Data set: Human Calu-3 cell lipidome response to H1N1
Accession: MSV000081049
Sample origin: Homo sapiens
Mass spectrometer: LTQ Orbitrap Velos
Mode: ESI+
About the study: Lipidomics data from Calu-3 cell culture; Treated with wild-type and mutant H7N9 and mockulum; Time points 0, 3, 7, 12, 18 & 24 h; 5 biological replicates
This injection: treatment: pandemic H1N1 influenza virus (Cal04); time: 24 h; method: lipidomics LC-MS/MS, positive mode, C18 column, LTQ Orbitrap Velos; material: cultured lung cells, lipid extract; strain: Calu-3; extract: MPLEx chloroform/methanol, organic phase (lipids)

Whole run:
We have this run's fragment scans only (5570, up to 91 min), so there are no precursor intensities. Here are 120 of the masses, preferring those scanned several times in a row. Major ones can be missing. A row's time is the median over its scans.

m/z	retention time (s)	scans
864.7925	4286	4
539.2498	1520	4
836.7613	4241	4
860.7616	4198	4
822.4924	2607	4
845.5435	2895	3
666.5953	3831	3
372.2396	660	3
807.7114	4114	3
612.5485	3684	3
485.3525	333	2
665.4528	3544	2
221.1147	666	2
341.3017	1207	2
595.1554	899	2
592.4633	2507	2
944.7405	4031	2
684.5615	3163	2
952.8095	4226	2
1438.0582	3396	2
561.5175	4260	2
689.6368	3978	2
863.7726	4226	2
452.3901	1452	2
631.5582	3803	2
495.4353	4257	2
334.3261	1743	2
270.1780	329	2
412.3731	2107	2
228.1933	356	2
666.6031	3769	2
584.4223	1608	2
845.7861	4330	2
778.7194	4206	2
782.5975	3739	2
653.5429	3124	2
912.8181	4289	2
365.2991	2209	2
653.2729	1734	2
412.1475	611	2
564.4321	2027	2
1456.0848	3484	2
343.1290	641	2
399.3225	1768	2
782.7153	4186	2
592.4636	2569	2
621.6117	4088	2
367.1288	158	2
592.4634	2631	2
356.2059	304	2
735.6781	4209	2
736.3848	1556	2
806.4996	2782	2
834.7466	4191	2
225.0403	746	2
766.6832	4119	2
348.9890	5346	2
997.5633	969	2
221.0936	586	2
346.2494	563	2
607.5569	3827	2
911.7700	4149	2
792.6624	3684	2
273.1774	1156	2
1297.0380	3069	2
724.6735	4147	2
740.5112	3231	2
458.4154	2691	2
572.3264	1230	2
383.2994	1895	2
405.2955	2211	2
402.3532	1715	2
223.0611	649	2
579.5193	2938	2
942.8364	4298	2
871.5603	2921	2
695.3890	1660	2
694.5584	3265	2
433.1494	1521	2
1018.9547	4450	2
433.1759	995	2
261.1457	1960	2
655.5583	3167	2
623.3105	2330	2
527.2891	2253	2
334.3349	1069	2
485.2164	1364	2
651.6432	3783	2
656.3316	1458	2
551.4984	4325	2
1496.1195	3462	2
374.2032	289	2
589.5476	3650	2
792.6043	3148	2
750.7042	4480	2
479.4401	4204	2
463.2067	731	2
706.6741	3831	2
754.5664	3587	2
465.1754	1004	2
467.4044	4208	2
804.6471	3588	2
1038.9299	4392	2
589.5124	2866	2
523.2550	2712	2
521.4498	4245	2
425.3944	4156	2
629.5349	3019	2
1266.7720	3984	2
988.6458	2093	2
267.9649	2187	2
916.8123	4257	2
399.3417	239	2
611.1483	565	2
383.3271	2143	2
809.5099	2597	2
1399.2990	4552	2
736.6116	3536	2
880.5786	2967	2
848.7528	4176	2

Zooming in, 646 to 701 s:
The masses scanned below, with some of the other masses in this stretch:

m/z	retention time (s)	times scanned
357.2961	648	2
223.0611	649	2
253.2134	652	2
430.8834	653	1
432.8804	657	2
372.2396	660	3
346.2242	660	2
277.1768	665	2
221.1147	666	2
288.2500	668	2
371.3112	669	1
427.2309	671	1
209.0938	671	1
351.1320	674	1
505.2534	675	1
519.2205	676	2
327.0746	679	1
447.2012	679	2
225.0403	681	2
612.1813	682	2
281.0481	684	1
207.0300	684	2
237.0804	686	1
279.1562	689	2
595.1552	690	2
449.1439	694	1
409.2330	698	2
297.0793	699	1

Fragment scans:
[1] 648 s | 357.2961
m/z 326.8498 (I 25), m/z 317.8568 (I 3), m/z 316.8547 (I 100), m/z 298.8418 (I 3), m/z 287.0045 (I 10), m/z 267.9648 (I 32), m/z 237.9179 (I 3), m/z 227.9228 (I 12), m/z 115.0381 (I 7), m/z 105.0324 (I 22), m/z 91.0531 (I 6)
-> Best ion formula, uncertain: C21H41O4+.

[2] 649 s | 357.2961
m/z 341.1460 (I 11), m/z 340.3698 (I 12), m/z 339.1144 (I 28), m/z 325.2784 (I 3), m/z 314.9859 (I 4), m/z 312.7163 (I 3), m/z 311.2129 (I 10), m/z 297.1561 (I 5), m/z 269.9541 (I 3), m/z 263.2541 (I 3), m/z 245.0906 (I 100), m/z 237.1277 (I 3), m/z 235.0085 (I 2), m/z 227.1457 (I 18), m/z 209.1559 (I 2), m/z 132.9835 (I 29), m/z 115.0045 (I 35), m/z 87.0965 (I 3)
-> Ion formula C21H41O4+; adduct and structure open. This scan alone may not settle the call. Much of the strong signal is not assigned to this ion.

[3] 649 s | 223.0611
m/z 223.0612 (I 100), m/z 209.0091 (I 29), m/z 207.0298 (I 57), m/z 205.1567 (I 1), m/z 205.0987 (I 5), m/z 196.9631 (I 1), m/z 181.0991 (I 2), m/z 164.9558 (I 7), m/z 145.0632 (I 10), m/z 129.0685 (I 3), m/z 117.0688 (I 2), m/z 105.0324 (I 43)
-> Likely siloxane background ion.

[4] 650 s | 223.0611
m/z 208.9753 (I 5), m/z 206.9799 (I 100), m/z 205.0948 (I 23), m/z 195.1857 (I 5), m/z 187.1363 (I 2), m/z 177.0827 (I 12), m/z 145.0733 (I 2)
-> Likely siloxane background ion. This scan alone may not settle the call.

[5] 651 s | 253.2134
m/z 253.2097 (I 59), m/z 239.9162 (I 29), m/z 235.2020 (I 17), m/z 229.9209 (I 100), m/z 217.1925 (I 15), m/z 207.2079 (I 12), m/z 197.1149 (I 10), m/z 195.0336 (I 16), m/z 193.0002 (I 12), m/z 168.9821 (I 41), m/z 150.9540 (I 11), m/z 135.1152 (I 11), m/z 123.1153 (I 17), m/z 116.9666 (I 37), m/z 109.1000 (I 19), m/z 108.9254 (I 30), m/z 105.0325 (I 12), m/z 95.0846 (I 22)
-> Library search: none. No confident formula. Mass differences fit H2O to 235.2020, 2 H2O to 217.1925, CH2O2 to 207.2079. Low-mass fragments fit 135.1152 C10H15+, 123.1153 C9H15+, 109.1000 C8H13+, 95.0846 C7H11+.

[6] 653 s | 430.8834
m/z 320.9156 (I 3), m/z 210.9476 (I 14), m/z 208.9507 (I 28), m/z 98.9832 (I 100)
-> Likely inorganic or metal-containing ion.

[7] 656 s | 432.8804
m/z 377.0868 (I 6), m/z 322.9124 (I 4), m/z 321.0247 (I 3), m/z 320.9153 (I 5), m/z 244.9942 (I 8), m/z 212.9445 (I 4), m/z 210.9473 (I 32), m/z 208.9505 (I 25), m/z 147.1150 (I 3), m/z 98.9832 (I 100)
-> Likely inorganic or metal-containing ion.

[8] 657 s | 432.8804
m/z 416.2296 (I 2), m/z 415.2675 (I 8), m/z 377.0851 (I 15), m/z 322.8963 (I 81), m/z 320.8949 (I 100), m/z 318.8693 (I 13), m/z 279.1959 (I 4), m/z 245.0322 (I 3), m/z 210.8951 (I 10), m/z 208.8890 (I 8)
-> Likely inorganic or metal-containing ion.

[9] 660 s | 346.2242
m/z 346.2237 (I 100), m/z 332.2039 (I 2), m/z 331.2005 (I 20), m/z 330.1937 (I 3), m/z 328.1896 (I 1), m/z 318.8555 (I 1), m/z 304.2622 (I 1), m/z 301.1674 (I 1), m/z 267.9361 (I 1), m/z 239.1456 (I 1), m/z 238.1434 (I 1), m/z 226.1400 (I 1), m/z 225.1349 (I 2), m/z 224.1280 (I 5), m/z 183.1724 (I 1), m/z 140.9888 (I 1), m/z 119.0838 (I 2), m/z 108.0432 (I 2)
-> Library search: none. Formula candidates: C23H28N3+, score 0.50. If C23H28N3+: fragment formulas: 330.1937 C22H24N3+, 119.0838 C9H11+.

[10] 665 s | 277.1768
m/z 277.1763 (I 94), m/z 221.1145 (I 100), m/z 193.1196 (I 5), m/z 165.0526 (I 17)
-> Ion C17H25O3+, likely [M+H]+ of C17H24O3; structure open.
Peaks:
  165.0526 C9H9O3+
  193.1196 C12H17O2+ (C5H8O lost)
  221.1145 C13H17O3+ (C4H8 lost)
  277.1763 C17H25O3+ precursor

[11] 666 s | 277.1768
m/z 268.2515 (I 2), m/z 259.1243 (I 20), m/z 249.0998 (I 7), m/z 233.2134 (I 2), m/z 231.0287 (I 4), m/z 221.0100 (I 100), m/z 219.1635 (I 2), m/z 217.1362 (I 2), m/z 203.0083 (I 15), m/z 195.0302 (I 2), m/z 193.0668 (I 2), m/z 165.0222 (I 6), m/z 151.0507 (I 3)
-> Ion formula C17H25O3+; adduct and structure open. This scan alone may not settle the call. Much of the strong signal is not assigned to this ion.

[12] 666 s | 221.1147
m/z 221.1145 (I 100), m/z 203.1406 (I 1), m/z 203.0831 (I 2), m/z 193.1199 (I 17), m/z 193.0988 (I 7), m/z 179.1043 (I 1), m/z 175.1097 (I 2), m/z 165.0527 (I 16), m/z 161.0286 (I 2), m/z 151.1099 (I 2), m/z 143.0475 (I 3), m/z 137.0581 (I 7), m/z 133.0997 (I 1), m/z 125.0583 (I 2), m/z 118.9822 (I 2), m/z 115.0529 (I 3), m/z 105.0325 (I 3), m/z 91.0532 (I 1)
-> Ion C13H17O3+, likely [M+H]+ of C13H16O3; structure open.
Peaks:
  91.0532 C7H7+
  105.0325 C7H5O+
  115.0529 C9H7+
  125.0583 C7H9O2+ (C6H8O lost)
  133.0997 C10H13+ (C3H4O3 lost)
  137.0581 C8H9O2+ (C5H8O lost)
  143.0475 C10H7O+
  151.1099 C10H15O+ (C3H2O2 lost)
  165.0527 C9H9O3+ (C4H8 lost)
  175.1097 C12H15O+ (CH2O2 lost)
  179.1043 C11H15O2+ (C2H2O lost)
  193.1199 C12H17O2+ (CO lost)
  221.1145 C13H17O3+ precursor

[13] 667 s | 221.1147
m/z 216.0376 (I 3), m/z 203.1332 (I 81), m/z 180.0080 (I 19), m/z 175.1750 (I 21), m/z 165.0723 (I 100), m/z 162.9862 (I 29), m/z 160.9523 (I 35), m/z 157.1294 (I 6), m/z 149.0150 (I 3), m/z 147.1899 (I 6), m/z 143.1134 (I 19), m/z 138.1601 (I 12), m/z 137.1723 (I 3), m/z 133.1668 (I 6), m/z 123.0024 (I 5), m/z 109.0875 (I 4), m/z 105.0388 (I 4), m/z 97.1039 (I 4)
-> Ion formula C13H17O3+; adduct and structure open. This scan alone may not settle the call. Much of the strong signal is not assigned to this ion.

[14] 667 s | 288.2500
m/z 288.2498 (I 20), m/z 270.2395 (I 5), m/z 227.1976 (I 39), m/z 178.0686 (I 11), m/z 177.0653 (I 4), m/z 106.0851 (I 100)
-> Likely Lauryl diethanolamide, CCCCCCCCCCCC(=O)N(CCO)CCO or a close isomer (C16H33NO3, [M+H]+).
Possible structures for C16H33NO3 [M+H]+ (probability):
  Lauryl diethanolamide, CCCCCCCCCCCC(=O)N(CCO)CCO, p=0.43
  something else, p=0.57
Peaks:
  106.0851 C4H12NO2+
  227.1976 C14H27O2+ (C2H7NO lost)
  270.2395 C16H32NO2+ (H2O lost)
  288.2498 C16H34NO3+ precursor

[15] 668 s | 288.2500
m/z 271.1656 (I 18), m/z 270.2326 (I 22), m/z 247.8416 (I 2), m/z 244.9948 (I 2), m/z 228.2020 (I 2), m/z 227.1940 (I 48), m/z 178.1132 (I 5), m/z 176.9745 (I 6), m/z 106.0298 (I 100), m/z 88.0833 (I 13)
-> Ion formula C16H34NO3+; adduct and structure open. This scan alone may not settle the call. Much of the strong signal is not assigned to this ion.

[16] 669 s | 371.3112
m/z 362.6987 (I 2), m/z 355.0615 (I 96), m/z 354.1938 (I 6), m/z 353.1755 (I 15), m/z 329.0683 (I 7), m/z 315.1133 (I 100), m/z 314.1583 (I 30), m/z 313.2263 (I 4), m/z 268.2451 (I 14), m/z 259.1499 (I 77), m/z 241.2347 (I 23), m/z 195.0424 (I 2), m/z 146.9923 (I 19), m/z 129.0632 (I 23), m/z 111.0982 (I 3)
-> Best ion formula, uncertain: C22H43O4+. This scan alone may not settle the call. Much of the strong signal is not assigned to this ion.

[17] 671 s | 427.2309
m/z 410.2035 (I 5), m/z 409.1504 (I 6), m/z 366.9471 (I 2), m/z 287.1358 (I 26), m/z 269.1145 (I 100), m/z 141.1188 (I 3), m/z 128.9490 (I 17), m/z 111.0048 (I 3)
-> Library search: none. Formula candidates: C23H31N4O4+, score 0.46.

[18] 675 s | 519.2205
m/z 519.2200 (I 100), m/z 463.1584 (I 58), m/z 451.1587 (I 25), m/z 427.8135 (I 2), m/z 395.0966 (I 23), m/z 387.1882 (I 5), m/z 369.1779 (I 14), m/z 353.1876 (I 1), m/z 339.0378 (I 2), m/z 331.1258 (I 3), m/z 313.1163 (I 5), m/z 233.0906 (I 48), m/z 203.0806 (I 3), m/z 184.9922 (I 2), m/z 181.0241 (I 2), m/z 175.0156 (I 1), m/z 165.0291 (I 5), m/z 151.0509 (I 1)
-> Best ion formula, uncertain: C24H41O8P2+.
Possible structures for C24H40O8P2 [M+H]+ (probability):
  CC1(C)COP(=O)(Oc2cc(C(C)(C)C)c(OP3(=O)OCC(C)(C)CO3)cc2C(C)(C)C)OC1 (in silico), p=0.15
  something else, p=0.85
Peaks:
  165.0291 C5H10O4P+
  203.0806 C9H16O3P+
  233.0906 C10H18O4P+
  313.1163 C15H22O5P+
  369.1779 C19H30O5P+
  395.0966 C15H25O8P2+
  451.1587 C19H33O8P2+ (C5H8 lost)
  463.1584 C20H33O8P2+ (C4H8 lost)
  519.2200 C24H41O8P2+ precursor

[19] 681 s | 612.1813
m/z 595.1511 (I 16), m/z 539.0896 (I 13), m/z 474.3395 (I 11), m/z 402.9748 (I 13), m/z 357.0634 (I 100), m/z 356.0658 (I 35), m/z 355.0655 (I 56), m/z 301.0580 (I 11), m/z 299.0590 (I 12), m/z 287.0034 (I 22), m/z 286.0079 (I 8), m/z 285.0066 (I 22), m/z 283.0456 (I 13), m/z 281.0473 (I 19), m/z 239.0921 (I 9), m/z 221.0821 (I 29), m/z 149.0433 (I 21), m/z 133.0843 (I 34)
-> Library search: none. No confident formula. Low-mass fragments fit 149.0433 C5H9O5+, 133.0843 C6H13O3+. Often a marker: 133.0843 (polyethylene glycol unit); isomers are possible.

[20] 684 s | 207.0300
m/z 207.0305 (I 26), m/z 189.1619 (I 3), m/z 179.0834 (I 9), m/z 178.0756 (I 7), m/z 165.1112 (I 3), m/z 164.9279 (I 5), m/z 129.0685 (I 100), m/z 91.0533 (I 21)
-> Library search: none. No confident formula. Low-mass fragments fit 91.0533 C7H7+. Often a marker: 91.0533 (benzyl or tropylium); isomers are possible.

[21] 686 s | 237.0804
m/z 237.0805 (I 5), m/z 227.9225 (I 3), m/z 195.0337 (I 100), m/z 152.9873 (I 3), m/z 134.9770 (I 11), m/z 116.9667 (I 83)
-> Likely inorganic or metal-containing ion.

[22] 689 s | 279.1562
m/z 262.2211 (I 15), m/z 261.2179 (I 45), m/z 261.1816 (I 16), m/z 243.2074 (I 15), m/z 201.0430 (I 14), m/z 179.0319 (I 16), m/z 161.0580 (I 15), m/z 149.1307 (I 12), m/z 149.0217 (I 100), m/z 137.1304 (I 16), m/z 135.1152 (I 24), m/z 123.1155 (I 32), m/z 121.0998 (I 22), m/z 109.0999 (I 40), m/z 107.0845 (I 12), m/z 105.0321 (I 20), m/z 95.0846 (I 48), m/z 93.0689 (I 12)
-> Ion C16H23O4+, likely [M+H]+ of C16H22O4; structure open. Class: Benzene and substituted derivatives.
Peaks:
  93.0689 C7H9+
  95.0846 C7H11+
  105.0321 C7H5O+
  107.0845 C8H11+
  109.0999 C8H13+
  121.0998 C9H13+
  123.1155 C9H15+
  135.1152 C10H15+
  137.1304 C10H17+
  149.0217 C8H5O3+
  149.1307 C11H17+
  161.0580 C10H9O2+
  179.0319 C9H7O4+

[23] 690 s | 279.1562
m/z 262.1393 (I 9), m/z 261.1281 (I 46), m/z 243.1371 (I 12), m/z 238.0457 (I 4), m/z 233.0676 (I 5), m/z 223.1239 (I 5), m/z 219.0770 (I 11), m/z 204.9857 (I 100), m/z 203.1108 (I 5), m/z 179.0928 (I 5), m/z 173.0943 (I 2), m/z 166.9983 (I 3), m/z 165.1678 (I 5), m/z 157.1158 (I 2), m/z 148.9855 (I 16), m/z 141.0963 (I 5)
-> Ion formula C16H23O4+; adduct and structure open. This scan alone may not settle the call. Much of the strong signal is not assigned to this ion.

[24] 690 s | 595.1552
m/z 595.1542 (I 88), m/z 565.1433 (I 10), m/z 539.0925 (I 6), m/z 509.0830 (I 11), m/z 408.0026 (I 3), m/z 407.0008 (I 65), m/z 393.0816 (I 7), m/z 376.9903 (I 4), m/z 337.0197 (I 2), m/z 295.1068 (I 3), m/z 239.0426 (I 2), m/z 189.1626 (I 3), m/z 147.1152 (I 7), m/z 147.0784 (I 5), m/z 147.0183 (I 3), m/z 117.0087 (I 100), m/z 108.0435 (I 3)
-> Level 4: C23H29ClF2N4O10 | [M+H]+.
Peaks:
  147.0784 C10H11O+
  147.1152 C11H15+
  376.9903 C8H8ClF2N4O9+
  407.0008 C9H10ClF2N4O10+
  509.0830 C18H20ClF2N4O9+ (C5H10O lost)
  539.0925 C19H22ClF2N4O10+ (C4H8 lost)
  565.1433 C22H28ClF2N4O9+ (CH2O lost)
  595.1542 C23H30ClF2N4O10+ precursor

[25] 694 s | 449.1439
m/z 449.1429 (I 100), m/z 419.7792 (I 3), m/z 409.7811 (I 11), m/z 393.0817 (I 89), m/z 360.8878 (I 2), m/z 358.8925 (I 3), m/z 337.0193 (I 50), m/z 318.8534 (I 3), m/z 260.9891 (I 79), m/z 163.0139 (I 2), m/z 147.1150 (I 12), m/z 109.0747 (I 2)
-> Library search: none. No confident formula. Mass differences fit C4H8 to 393.0817. Low-mass fragments fit 147.1150 C11H15+.

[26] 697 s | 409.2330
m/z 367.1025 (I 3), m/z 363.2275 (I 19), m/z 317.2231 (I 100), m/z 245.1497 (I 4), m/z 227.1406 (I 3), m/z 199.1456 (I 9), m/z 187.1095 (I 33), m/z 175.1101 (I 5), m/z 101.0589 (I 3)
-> Ion formula C26H33O4+; adduct and structure open. Class: Indanes.
Peaks:
  175.1101 C12H15O+
  187.1095 C13H15O+
  199.1456 C15H19+
  317.2231 C24H29+ (C2H4O4 lost)
  363.2275 C25H31O2+ (CH2O2 lost)

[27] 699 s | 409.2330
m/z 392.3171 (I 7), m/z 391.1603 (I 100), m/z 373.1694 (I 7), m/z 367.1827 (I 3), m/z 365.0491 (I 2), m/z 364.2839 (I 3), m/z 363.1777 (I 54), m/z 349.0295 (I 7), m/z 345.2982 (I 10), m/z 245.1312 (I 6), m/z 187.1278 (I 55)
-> Ion formula C26H33O4+; adduct and structure open. This scan alone may not settle the call. Much of the strong signal is not assigned to this ion.

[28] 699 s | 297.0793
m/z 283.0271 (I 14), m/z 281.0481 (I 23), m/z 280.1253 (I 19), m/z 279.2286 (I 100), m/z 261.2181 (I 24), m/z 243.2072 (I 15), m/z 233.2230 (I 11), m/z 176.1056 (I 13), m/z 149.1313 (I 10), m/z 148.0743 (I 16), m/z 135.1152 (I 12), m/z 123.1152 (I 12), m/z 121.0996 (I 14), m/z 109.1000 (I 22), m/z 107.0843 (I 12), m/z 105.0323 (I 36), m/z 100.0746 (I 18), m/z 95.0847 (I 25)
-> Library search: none. No confident formula. Low-mass fragments fit 135.1152 C10H15+, 123.1152 C9H15+, 121.0996 C9H13+, 109.1000 C8H13+, 107.0843 C8H11+, 95.0847 C7H11+.

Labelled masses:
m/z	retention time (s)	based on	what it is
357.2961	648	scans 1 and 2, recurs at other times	tentatively C21H41O4+ (perhaps background, or a peak's tail)
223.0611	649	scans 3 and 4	probably a siloxane background ion
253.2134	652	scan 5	no label
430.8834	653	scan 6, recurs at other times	probably an inorganic or metal-containing ion (perhaps background, or a peak's tail)
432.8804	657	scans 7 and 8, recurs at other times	probably an inorganic or metal-containing ion (perhaps background, or a peak's tail)
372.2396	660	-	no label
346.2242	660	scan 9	no label
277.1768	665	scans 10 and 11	probably C17H24O3 [M+H]+
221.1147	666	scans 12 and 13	probably C13H16O3 [M+H]+
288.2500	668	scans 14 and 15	likely Lauryl diethanolamide or an isomer, C16H33NO3 [M+H]+, usually a lab contaminant
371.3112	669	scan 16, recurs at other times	tentatively C22H43O4+ (the spectrum may be mixed) (perhaps background, or a peak's tail)
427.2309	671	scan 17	no label
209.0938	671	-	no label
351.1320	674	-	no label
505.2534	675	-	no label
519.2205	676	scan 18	tentatively C24H41O8P2+
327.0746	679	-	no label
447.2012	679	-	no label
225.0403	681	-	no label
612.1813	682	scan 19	no label
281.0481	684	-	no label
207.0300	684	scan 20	no label
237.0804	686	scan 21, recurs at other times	probably an inorganic or metal-containing ion (perhaps background, or a peak's tail)
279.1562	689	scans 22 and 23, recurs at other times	probably C16H22O4 [M+H]+ (perhaps background, or a peak's tail)
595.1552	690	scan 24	probably C23H29ClF2N4O10 [M+H]+
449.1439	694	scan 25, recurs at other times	no label (perhaps background, or a peak's tail)
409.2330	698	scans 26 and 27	C26H33O4+
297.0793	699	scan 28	no label